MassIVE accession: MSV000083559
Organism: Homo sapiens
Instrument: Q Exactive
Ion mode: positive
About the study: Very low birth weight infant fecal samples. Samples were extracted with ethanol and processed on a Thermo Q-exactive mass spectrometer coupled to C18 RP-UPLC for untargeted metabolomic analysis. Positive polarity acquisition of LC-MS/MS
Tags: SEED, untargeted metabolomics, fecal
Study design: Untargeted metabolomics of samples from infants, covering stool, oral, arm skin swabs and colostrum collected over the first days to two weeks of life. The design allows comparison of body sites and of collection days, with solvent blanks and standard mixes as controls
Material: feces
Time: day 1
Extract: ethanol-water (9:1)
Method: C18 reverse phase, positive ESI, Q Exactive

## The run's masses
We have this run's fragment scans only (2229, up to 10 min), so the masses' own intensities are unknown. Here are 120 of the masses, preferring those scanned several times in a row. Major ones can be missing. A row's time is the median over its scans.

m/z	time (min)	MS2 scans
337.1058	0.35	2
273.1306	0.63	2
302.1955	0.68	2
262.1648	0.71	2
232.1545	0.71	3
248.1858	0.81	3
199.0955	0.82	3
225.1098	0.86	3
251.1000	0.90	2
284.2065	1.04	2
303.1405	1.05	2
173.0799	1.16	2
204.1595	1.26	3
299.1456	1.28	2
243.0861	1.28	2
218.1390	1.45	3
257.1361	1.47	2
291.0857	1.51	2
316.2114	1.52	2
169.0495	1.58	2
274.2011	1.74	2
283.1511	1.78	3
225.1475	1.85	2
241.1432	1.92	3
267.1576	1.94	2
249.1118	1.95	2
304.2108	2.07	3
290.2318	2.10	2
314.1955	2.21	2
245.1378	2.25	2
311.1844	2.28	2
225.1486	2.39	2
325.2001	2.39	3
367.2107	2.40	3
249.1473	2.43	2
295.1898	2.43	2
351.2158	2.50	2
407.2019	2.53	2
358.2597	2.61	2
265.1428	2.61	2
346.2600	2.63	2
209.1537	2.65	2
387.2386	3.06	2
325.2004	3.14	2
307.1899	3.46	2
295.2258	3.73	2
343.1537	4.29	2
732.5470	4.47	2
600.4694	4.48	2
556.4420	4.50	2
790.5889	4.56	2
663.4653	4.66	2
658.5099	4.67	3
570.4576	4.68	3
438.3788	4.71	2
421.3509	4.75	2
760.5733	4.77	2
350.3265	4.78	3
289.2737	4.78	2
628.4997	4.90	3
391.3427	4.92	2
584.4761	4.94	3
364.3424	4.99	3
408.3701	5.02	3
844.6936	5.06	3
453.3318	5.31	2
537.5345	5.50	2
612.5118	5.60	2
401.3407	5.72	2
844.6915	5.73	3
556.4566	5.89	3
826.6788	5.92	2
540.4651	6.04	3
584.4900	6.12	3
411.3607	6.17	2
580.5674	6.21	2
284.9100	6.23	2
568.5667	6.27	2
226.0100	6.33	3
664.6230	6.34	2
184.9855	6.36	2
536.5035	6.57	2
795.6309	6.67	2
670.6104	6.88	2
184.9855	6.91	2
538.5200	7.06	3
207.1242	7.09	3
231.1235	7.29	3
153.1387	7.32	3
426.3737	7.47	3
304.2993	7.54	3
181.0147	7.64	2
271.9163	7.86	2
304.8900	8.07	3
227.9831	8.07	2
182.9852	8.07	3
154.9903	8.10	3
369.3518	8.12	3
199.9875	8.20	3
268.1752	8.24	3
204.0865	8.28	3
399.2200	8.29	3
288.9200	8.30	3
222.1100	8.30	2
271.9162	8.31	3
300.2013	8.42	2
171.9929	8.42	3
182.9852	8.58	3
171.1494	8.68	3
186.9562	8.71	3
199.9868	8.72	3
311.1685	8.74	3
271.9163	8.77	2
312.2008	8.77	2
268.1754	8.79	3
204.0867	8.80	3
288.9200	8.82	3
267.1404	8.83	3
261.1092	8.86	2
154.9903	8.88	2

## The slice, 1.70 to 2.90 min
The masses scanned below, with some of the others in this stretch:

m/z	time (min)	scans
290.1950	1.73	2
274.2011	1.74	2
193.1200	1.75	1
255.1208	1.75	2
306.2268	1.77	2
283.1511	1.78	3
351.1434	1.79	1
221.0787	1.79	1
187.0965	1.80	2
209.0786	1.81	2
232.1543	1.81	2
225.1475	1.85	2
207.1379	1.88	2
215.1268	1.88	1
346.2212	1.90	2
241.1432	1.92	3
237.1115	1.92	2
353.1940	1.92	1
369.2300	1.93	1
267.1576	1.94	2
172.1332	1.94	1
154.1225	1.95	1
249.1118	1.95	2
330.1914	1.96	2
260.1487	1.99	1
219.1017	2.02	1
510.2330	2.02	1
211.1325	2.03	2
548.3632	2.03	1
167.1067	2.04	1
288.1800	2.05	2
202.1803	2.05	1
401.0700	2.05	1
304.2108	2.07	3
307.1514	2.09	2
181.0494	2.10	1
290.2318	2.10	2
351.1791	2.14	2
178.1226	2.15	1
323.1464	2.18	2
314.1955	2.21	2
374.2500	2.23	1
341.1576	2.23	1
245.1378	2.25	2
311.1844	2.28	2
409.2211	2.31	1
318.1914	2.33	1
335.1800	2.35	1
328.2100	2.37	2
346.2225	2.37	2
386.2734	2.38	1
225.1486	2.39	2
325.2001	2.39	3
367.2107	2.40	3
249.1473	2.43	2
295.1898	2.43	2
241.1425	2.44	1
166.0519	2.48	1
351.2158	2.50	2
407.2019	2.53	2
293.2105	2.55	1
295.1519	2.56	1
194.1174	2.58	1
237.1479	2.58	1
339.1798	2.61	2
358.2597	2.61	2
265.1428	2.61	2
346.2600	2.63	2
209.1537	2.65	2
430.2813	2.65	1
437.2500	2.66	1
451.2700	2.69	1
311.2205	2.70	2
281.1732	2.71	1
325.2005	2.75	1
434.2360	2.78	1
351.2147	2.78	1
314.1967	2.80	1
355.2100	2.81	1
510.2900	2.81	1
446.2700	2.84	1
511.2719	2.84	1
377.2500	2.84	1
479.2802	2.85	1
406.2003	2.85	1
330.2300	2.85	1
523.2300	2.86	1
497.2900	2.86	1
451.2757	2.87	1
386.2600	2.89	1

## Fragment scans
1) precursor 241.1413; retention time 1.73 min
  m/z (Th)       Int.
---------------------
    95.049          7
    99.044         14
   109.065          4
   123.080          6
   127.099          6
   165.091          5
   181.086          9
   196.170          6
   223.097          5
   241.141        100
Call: Likely formula C11H22O4 ([M+Na]+, ion C11H22NaO4+). Another ion of the same compound would help confirm this. (p = 0.88).
Fragment ions:
  241.141 C11H22NaO4+ (precursor)
  123.080 C8H11O+
  109.065 C7H9O+
  99.044 C5H7O2+
  95.049 C6H7O+

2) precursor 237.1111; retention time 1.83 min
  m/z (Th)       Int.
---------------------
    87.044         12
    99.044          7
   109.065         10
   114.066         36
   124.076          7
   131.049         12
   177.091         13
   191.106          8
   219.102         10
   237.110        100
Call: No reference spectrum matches. No formula scored well. Mass differences fit CH2O2 to 191.106, C2H4O2 to 177.091. Small ions: 87.044 C4H7O2+.

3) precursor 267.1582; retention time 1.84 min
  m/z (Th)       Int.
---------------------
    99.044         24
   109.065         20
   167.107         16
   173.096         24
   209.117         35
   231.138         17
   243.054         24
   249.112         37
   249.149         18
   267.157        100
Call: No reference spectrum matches. No formula scored well. Mass differences fit H2O to 249.149, 2 H2O to 231.138.

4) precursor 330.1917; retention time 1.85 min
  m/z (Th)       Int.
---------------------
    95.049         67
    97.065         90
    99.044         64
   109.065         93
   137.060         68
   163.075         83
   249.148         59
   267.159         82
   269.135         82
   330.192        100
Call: Composition C16H28NO6+; not identified further. (p = 0.99).
Fragment ions:
  330.192 C16H28NO6+ (precursor)
  267.159 C15H23O4+ loss of CH5NO2
  249.148 C15H21O3+
  163.075 C10H11O2+
  137.060 C8H9O2+ loss of C8H19NO4
  109.065 C7H9O+
  99.044 C5H7O2+
  97.065 C6H9O+
  95.049 C6H7O+

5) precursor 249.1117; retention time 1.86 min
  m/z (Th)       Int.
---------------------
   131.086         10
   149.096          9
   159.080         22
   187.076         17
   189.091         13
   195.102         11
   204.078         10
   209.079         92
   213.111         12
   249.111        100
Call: Likely formula C14H16O4 ([M+H]+, ion C14H17O4+).

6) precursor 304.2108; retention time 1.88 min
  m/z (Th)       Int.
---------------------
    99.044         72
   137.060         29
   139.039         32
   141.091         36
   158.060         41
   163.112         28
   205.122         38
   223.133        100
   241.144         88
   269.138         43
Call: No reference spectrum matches. Ranked ion formulas (unconfirmed): C15H30NO5+ 0.48.

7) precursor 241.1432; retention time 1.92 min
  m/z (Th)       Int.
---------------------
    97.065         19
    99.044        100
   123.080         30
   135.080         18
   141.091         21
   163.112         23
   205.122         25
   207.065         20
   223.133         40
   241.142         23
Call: Composition C13H21O4+; not identified further. (p = 0.99).
Fragment ions:
  241.142 C13H21O4+ (precursor)
  223.133 C13H19O3+ loss of H2O
  205.122 C13H17O2+ loss of 2 H2O
  163.112 C11H15O+ loss of C2H6O3
  141.091 C8H13O2+ loss of C5H8O2
  135.080 C9H11O+ loss of C4H10O3
  123.080 C8H11O+ loss of C5H10O3
  99.044 C5H7O2+ loss of C8H14O2
  97.065 C6H9O+ loss of C7H12O3

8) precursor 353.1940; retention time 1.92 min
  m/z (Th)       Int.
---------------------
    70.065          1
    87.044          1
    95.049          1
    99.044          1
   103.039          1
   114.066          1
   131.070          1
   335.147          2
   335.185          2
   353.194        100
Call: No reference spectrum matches. No formula scored well. Mass differences fit H2O to 335.185. Small ions: 103.039 C4H7O3+, 87.044 C4H7O2+, 70.065 C4H8N+. Possible markers: 70.065 (proline immonium).

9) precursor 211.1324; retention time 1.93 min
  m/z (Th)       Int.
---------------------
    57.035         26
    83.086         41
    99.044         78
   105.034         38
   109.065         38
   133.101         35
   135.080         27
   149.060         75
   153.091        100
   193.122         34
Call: Composition C12H19O3+; not identified further. (p = 1.00).
Fragment ions:
  193.122 C12H17O2+ loss of H2O
  153.091 C9H13O2+ loss of C3H6O
  149.060 C9H9O2+
  135.080 C9H11O+ loss of C3H8O2
  133.101 C10H13+ loss of C2H6O3
  109.065 C7H9O+ loss of C5H10O2
  105.034 C7H5O+
  99.044 C5H7O2+ loss of C7H12O
  83.086 C6H11+ loss of C6H8O3
  57.035 C3H5O+ loss of C9H14O2

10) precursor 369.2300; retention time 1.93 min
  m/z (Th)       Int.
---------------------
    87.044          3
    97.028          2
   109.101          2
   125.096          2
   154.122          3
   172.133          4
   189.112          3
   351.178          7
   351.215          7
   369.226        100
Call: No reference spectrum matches. No formula scored well. Small ions: 109.101 C8H13+, 87.044 C4H7O2+.

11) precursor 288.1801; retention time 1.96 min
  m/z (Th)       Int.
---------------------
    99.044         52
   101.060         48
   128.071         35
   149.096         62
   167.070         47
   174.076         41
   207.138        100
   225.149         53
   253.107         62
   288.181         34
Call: Composition C14H26NO5+; not identified further. (p = 0.99).
Fragment ions:
  288.181 C14H26NO5+ (precursor)
  225.149 C13H21O3+ loss of CH5NO2
  207.138 C13H19O2+
  174.076 C7H12NO4+ loss of C7H14O
  149.096 C10H13O+
  101.060 C5H9O2+ loss of C9H17NO3
  99.044 C5H7O2+ loss of C9H19NO3

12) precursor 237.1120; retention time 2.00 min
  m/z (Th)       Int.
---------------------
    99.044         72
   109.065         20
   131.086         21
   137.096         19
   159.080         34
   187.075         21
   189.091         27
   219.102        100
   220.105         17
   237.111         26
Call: Composition C13H17O4+; not identified further. (p = 1.00).
Fragment ions:
  237.111 C13H17O4+ (precursor)
  219.102 C13H15O3+ loss of H2O
  189.091 C12H13O2+ loss of CH4O2
  187.075 C12H11O2+
  159.080 C11H11O+ loss of C2H6O3
  137.096 C9H13O+ loss of C4H4O3
  131.086 C10H11+ loss of C3H6O4
  109.065 C7H9O+ loss of C6H8O3
  99.044 C5H7O2+ loss of C8H10O2

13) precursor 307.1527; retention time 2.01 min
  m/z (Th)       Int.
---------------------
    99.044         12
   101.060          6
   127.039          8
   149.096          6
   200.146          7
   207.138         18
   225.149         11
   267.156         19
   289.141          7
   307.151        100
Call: Likely formula C15H24O5 ([M+Na]+, ion C15H24NaO5+). This scan alone may not settle the call. (p = 0.77).
Fragment ions:
  307.151 C15H24NaO5+ (precursor)
  289.141 C15H22NaO4+ loss of H2O
  225.149 C13H21O3+ loss of C2H3NaO2
  207.138 C13H19O2+ loss of C2H5NaO3
  149.096 C10H13O+ loss of C5H11NaO4
  127.039 C6H7O3+ loss of C9H17NaO2
  101.060 C5H9O2+
  99.044 C5H7O2+

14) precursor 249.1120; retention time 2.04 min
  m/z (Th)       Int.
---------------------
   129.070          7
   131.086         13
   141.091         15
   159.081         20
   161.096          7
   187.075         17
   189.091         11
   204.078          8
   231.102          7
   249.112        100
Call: Composition C14H17O4+; not identified further. (p = 1.00).
Fragment ions:
  249.112 C14H17O4+ (precursor)
  231.102 C14H15O3+ loss of H2O
  204.078 C12H12O3+•
  189.091 C12H13O2+ loss of C2H4O2
  187.075 C12H11O2+ loss of C2H6O2
  161.096 C11H13O+ loss of C3H4O3
  159.081 C11H11O+ loss of C3H6O3
  141.091 C8H13O2+ loss of C6H4O2
  131.086 C10H11+ loss of C4H6O4
  129.070 C10H9+ loss of C4H8O4

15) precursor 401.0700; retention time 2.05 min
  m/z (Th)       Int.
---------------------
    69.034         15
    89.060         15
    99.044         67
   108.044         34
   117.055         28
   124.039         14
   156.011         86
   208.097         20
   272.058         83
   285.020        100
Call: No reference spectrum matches. No formula scored well. Small ions: 117.055 C5H9O3+, 89.060 C4H9O2+.

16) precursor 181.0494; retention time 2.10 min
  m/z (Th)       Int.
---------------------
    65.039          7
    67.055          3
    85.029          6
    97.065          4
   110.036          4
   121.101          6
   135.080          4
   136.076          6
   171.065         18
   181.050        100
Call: Composition C9H9O4+; not identified further. (p = 1.00).
Fragment ions:
  181.050 C9H9O4+ (precursor)
  110.036 C6H6O2+•
  97.065 C6H9O+ loss of C3O3
  85.029 C4H5O2+ loss of C5H4O2
  67.055 C5H7+ loss of C4H2O4
  65.039 C5H5+ loss of C4H4O4

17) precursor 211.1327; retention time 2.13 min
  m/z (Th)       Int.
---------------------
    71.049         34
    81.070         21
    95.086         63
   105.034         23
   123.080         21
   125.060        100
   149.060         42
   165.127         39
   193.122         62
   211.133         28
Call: Composition C12H19O3+; not identified further. (p = 1.00).
Fragment ions:
  211.133 C12H19O3+ (precursor)
  193.122 C12H17O2+ loss of H2O
  165.127 C11H17O+ loss of CH2O2
  149.060 C9H9O2+
  125.060 C7H9O2+ loss of C5H10O
  123.080 C8H11O+ loss of C4H8O2
  105.034 C7H5O+
  95.086 C7H11+ loss of C5H8O3
  81.070 C6H9+ loss of C6H10O3
  71.049 C4H7O+ loss of C8H12O2

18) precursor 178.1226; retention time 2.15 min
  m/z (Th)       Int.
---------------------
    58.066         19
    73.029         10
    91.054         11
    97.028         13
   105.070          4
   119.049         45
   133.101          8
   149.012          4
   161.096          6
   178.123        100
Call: Composition C11H16NO+; not identified further. (p = 1.00).
Candidates for C11H16NO [M]+, with the chance of each:
  16% (2-formylphenyl)methyl-trimethylazanium, C[N+](C)(C)Cc1ccccc1C=O
  9% trimethyl(phenacyl)azanium, C[N+](C)(C)CC(=O)c1ccccc1
  6% (3-formylphenyl)methyl-trimethylazanium, C[N+](C)(C)Cc1cccc(C=O)c1
  69% something else
Fragment ions:
  178.123 C11H16NO+ (precursor)
  161.096 C11H13O+ loss of NH3
  133.101 C10H13+ loss of CH3NO
  119.049 C8H7O+ loss of C3H9N
  105.070 C8H9+ loss of C3H7NO
  91.054 C7H7+ loss of C4H9NO
  58.066 C3H8N+ loss of C8H8O

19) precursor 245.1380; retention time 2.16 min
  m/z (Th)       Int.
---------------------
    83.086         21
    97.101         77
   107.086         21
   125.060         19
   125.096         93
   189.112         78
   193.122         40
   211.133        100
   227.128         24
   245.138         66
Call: Composition C12H21O5+; not identified further. (p = 1.00).
Fragment ions:
  245.138 C12H21O5+ (precursor)
  227.128 C12H19O4+ loss of H2O
  189.112 C9H17O4+ loss of C3H4O
  125.096 C8H13O+ loss of C4H8O4
  125.060 C7H9O2+ loss of C5H12O3
  107.086 C8H11+ loss of C4H10O5
  97.101 C7H13+ loss of C5H8O5
  83.086 C6H11+ loss of C6H10O5

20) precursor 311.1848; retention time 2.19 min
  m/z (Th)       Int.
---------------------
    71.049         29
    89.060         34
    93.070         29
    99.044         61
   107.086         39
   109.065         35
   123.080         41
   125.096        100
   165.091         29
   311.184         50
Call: Composition C17H27O5+; not identified further. Another ion of the same compound would help confirm this. (p = 0.97).
Fragment ions:
  311.184 C17H27O5+ (precursor)
  165.091 C10H13O2+ loss of C7H14O3
  125.096 C8H13O+ loss of C9H14O4
  123.080 C8H11O+ loss of C9H16O4
  109.065 C7H9O+
  107.086 C8H11+
  99.044 C5H7O2+
  93.070 C7H9+
  71.049 C4H7O+

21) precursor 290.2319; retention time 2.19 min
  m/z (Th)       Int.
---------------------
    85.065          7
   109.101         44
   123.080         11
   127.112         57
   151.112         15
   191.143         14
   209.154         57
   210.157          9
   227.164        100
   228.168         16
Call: Likely formula C15H28O4 ([M+NH4]+, ion C15H32NO4+). (p = 0.85).
Fragment ions:
  227.164 C13H23O3+
  209.154 C13H21O2+
  191.143 C13H19O+
  151.112 C10H15O+
  127.112 C8H15O+ loss of C7H17NO3
  123.080 C8H11O+
  109.101 C8H13+
  85.065 C5H9O+

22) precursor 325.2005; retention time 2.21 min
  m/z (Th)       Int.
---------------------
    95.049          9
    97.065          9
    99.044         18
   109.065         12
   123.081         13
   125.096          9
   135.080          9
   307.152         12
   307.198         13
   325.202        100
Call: Likely formula C18H28O5 ([M+H]+, ion C18H29O5+). This scan alone may not settle the call. (p = 0.82).
Fragment ions:
  325.202 C18H29O5+ (precursor)
  135.080 C9H11O+ loss of C9H18O4
  125.096 C8H13O+
  123.081 C8H11O+
  109.065 C7H9O+
  99.044 C5H7O2+
  97.065 C6H9O+
  95.049 C6H7O+

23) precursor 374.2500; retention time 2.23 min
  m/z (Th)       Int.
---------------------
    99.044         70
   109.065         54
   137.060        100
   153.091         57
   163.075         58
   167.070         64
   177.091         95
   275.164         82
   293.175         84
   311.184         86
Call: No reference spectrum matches. No formula scored well.

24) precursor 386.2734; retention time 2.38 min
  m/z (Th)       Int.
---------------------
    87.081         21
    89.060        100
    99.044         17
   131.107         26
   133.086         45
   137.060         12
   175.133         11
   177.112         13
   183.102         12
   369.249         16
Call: Likely formula C17H36O8 ([M+NH4]+, ion C17H40NO8+). (p = 0.83).
Candidates for C17H36O8 [M+NH4]+, with the chance of each:
  30% CCCOCCOCCOCCOCCOCCOCCOCCO
  16% CC(C)OCCOCCOCCOCCOCCOCCOCCO
  54% something else
Fragment ions:
  369.249 C17H37O8+ loss of NH3
  183.102 C10H15O3+
  177.112 C8H17O4+
  175.133 C9H19O3+
  137.060 C8H9O2+
  133.086 C6H13O3+
  131.107 C7H15O2+
  99.044 C5H7O2+
  89.060 C4H9O2+
  87.081 C5H11O+

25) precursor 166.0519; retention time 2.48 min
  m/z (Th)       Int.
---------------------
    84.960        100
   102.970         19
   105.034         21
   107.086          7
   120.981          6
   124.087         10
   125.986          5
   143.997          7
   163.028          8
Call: Likely calcium adduct ion: CaC5H13NONa+. (p = 0.63)

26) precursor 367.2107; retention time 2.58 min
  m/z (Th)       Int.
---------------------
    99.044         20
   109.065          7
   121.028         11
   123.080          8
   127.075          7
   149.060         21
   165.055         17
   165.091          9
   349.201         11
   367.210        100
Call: Composition C20H31O6+; not identified further. (p = 0.93).
Fragment ions:
  367.210 C20H31O6+ (precursor)
  349.201 C20H29O5+ loss of H2O
  165.091 C10H13O2+
  165.055 C9H9O3+
  149.060 C9H9O2+
  127.075 C7H11O2+
  123.080 C8H11O+
  121.028 C7H5O2+
  109.065 C7H9O+
  99.044 C5H7O2+

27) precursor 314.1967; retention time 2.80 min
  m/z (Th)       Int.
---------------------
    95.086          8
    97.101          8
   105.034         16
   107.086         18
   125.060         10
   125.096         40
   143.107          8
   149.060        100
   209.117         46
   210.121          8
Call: Composition C16H28NO5+; not identified further. Another ion of the same compound would help confirm this. (p = 0.90).
Fragment ions:
  209.117 C12H17O3+ loss of C4H11NO2
  149.060 C9H9O2+
  143.107 C8H15O2+ loss of C8H13NO3
  125.096 C8H13O+ loss of C8H15NO4
  125.060 C7H9O2+ loss of C9H19NO3
  107.086 C8H11+
  105.034 C7H5O+
  97.101 C7H13+
  95.086 C7H11+

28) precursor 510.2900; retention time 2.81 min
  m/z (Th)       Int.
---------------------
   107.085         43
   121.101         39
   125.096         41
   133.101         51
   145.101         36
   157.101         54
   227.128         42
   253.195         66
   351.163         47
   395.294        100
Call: Likely formula C23H40O11 ([M+NH4]+, ion C23H44NO11+). This scan alone may not settle the call. (p = 0.89).
Fragment ions:
  351.163 C15H27O9+ loss of C8H17NO2
  253.195 C19H25+
  227.128 C12H19O4+
  157.101 C12H13+
  145.101 C11H13+
  133.101 C10H13+
  125.096 C8H13O+
  121.101 C9H13+
  107.085 C8H11+

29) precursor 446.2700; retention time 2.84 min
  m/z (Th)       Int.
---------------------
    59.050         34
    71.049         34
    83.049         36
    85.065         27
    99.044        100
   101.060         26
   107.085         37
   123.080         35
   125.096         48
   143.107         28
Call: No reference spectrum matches. Ranked ion formulas (unconfirmed): C29H36NO3+ 0.26; C26H40NO3S+ 0.15. Small ions: 107.085 C8H11+, 59.050 C3H7O+.

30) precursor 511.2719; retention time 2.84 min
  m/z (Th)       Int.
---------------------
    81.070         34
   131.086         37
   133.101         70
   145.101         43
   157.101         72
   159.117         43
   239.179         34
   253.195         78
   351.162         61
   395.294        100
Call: Likely formula C27H42O7S ([M+H]+, ion C27H43O7S+). (p = 0.75). Likely class: Steroids and steroid derivatives.
Fragment ions:
  351.162 C19H27O4S+ loss of C8H16O3
  253.195 C19H25+
  239.179 C18H23+
  159.117 C12H15+
  157.101 C12H13+
  145.101 C11H13+
  133.101 C10H13+
  131.086 C10H11+
  81.070 C6H9+

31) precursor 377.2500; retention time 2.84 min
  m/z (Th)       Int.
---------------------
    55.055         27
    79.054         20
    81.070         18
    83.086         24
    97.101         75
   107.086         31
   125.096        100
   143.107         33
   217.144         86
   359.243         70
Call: Tentative composition C19H37O7+.
Fragment ions:
  359.243 C19H35O6+ loss of H2O
  217.144 C11H21O4+ loss of C8H16O3
  143.107 C8H15O2+
  125.096 C8H13O+
  107.086 C8H11+
  97.101 C7H13+
  83.086 C6H11+
  81.070 C6H9+
  79.054 C6H7+
  55.055 C4H7+

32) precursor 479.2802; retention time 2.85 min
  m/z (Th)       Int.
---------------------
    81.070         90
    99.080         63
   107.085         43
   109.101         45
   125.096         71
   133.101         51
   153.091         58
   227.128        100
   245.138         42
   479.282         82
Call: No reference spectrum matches. Ranked ion formulas (unconfirmed): C30H39O5+ 0.42. Small ions: 133.101 C10H13+, 109.101 C8H13+, 107.085 C8H11+, 81.070 C6H9+.

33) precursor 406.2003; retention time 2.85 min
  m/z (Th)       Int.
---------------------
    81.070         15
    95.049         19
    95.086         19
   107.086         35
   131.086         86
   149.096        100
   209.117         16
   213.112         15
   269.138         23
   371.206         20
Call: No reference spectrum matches. Ranked ion formulas (unconfirmed): C17H32N3O6S+ 0.09. Small ions: 131.086 C10H11+, 107.086 C8H11+, 95.086 C7H11+, 81.070 C6H9+.

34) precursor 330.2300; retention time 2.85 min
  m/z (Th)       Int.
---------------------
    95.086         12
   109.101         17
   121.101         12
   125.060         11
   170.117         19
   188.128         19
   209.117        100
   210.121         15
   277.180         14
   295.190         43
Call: Likely formula C17H28O5 ([M+NH4]+, ion C17H32NO5+). (p = 0.91).
Fragment ions:
  295.190 C17H27O4+ loss of H2O + NH3
  277.180 C17H25O3+ loss of 2 H2O + NH3
  188.128 C9H18NO3+ loss of C8H14O2
  170.117 C9H16NO2+ loss of C8H16O3
  125.060 C7H9O2+
  121.101 C9H13+
  109.101 C8H13+
  95.086 C7H11+

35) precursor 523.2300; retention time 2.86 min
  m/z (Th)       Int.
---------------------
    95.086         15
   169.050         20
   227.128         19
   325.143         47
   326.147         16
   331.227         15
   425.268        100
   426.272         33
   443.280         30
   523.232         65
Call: Tentative composition C28H36NaO8+. Another ion of the same compound would help confirm this. (p = 0.58).
Fragment ions:
  523.232 C28H36NaO8+ (precursor)
  227.128 C12H19O4+
  169.050 C8H9O4+
  95.086 C7H11+

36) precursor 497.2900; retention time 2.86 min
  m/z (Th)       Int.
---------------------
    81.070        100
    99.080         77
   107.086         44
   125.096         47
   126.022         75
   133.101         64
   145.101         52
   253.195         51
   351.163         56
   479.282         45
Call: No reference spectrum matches. Ranked ion formulas (unconfirmed): C23H46O9P+ 0.37; C31H37N4O2+ 0.10. Mass differences fit H2O to 479.282. Small ions: 145.101 C11H13+, 133.101 C10H13+, 107.086 C8H11+, 81.070 C6H9+.

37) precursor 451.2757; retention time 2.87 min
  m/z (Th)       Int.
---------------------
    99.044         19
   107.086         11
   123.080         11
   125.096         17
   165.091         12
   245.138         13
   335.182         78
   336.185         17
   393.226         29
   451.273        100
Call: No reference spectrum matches. Ranked ion formulas (unconfirmed): C19H39N4O8+ 0.34. Small ions: 107.086 C8H11+.

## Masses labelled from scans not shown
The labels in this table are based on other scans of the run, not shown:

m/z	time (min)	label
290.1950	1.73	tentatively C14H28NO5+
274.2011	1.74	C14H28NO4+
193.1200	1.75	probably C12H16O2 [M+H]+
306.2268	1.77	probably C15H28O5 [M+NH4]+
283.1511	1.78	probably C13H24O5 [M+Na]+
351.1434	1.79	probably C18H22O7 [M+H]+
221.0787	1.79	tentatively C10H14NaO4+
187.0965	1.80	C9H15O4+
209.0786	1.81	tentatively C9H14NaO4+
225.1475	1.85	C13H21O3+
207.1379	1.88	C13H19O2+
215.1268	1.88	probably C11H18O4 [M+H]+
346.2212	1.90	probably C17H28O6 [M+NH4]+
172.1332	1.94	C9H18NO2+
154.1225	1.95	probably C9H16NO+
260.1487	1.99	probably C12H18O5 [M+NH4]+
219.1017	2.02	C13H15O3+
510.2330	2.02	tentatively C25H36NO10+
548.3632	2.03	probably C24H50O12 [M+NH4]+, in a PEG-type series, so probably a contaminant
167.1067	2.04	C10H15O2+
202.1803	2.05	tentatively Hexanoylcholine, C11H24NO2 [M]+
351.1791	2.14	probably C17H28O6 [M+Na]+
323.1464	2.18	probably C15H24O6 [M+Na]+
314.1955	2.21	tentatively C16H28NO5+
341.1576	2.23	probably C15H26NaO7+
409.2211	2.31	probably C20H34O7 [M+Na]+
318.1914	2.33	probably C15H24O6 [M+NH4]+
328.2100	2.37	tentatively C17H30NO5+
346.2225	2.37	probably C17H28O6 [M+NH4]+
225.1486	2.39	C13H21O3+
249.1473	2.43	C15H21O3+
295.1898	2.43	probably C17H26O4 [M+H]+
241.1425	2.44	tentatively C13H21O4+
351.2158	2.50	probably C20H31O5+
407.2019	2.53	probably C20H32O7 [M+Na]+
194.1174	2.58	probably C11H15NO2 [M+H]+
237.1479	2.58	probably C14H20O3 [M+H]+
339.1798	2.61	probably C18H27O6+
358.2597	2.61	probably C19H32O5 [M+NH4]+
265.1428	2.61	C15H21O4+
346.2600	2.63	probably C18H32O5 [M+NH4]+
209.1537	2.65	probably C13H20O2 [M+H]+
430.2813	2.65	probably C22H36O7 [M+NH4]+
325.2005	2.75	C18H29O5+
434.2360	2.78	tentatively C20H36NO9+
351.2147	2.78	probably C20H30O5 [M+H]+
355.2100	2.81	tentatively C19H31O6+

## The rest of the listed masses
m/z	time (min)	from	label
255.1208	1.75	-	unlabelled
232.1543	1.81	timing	probably [M+NH4]+ of the molecule that gives 215.1268 (C11H18O4)
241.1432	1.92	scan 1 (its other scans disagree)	probably C11H22O4 [M+Na]+
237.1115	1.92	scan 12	C13H17O4+
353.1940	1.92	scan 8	unlabelled
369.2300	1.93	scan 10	unlabelled
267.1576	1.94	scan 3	unlabelled
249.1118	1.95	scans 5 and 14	probably C14H16O4 [M+H]+
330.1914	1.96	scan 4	C16H28NO6+
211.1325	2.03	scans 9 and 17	C12H19O3+
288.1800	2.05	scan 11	C14H26NO5+
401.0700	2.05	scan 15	unlabelled
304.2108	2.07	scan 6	unlabelled
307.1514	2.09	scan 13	probably C15H24O5 [M+Na]+
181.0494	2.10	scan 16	C9H9O4+
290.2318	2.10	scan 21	probably C15H28O4 [M+NH4]+
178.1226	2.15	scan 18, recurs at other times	C11H16NO+ (perhaps background, or a peak's tail)
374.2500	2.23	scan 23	unlabelled
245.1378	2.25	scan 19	C12H21O5+
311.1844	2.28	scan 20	probably C17H27O5+
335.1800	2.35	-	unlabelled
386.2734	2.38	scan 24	probably C17H36O8 [M+NH4]+
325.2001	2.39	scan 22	probably C18H28O5 [M+H]+
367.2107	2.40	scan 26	C20H31O6+
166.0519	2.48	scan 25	probably a calcium adduct ion
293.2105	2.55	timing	probably [M+H-2H2O]+ of the molecule that gives 346.2600 (C18H32O5)
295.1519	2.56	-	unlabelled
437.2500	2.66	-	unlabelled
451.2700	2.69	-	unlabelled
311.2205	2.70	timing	probably [M+H-H2O]+ of the molecule that gives 346.2600 (C18H32O5)
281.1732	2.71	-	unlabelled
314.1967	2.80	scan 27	probably C16H28NO5+
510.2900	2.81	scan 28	probably C23H40O11 [M+NH4]+
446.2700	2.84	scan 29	unlabelled
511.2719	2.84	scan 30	probably C27H42O7S [M+H]+
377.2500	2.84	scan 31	tentatively C19H37O7+
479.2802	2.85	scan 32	unlabelled
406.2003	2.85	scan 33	unlabelled
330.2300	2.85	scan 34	probably C17H28O5 [M+NH4]+
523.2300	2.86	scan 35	tentatively C28H36NaO8+
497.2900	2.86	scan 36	unlabelled
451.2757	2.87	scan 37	unlabelled
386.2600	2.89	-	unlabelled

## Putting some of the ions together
- At 1.88 min, 2 masses probably come from one molecule, C11H18O4: 215.1268 [M+H]+ and 232.1543 [M+NH4]+.
- At 2.63 min, 3 masses probably come from one molecule, C18H32O5: 346.2600 [M+NH4]+, 311.2205 [M+H-H2O]+ and 293.2105 [M+H-2H2O]+.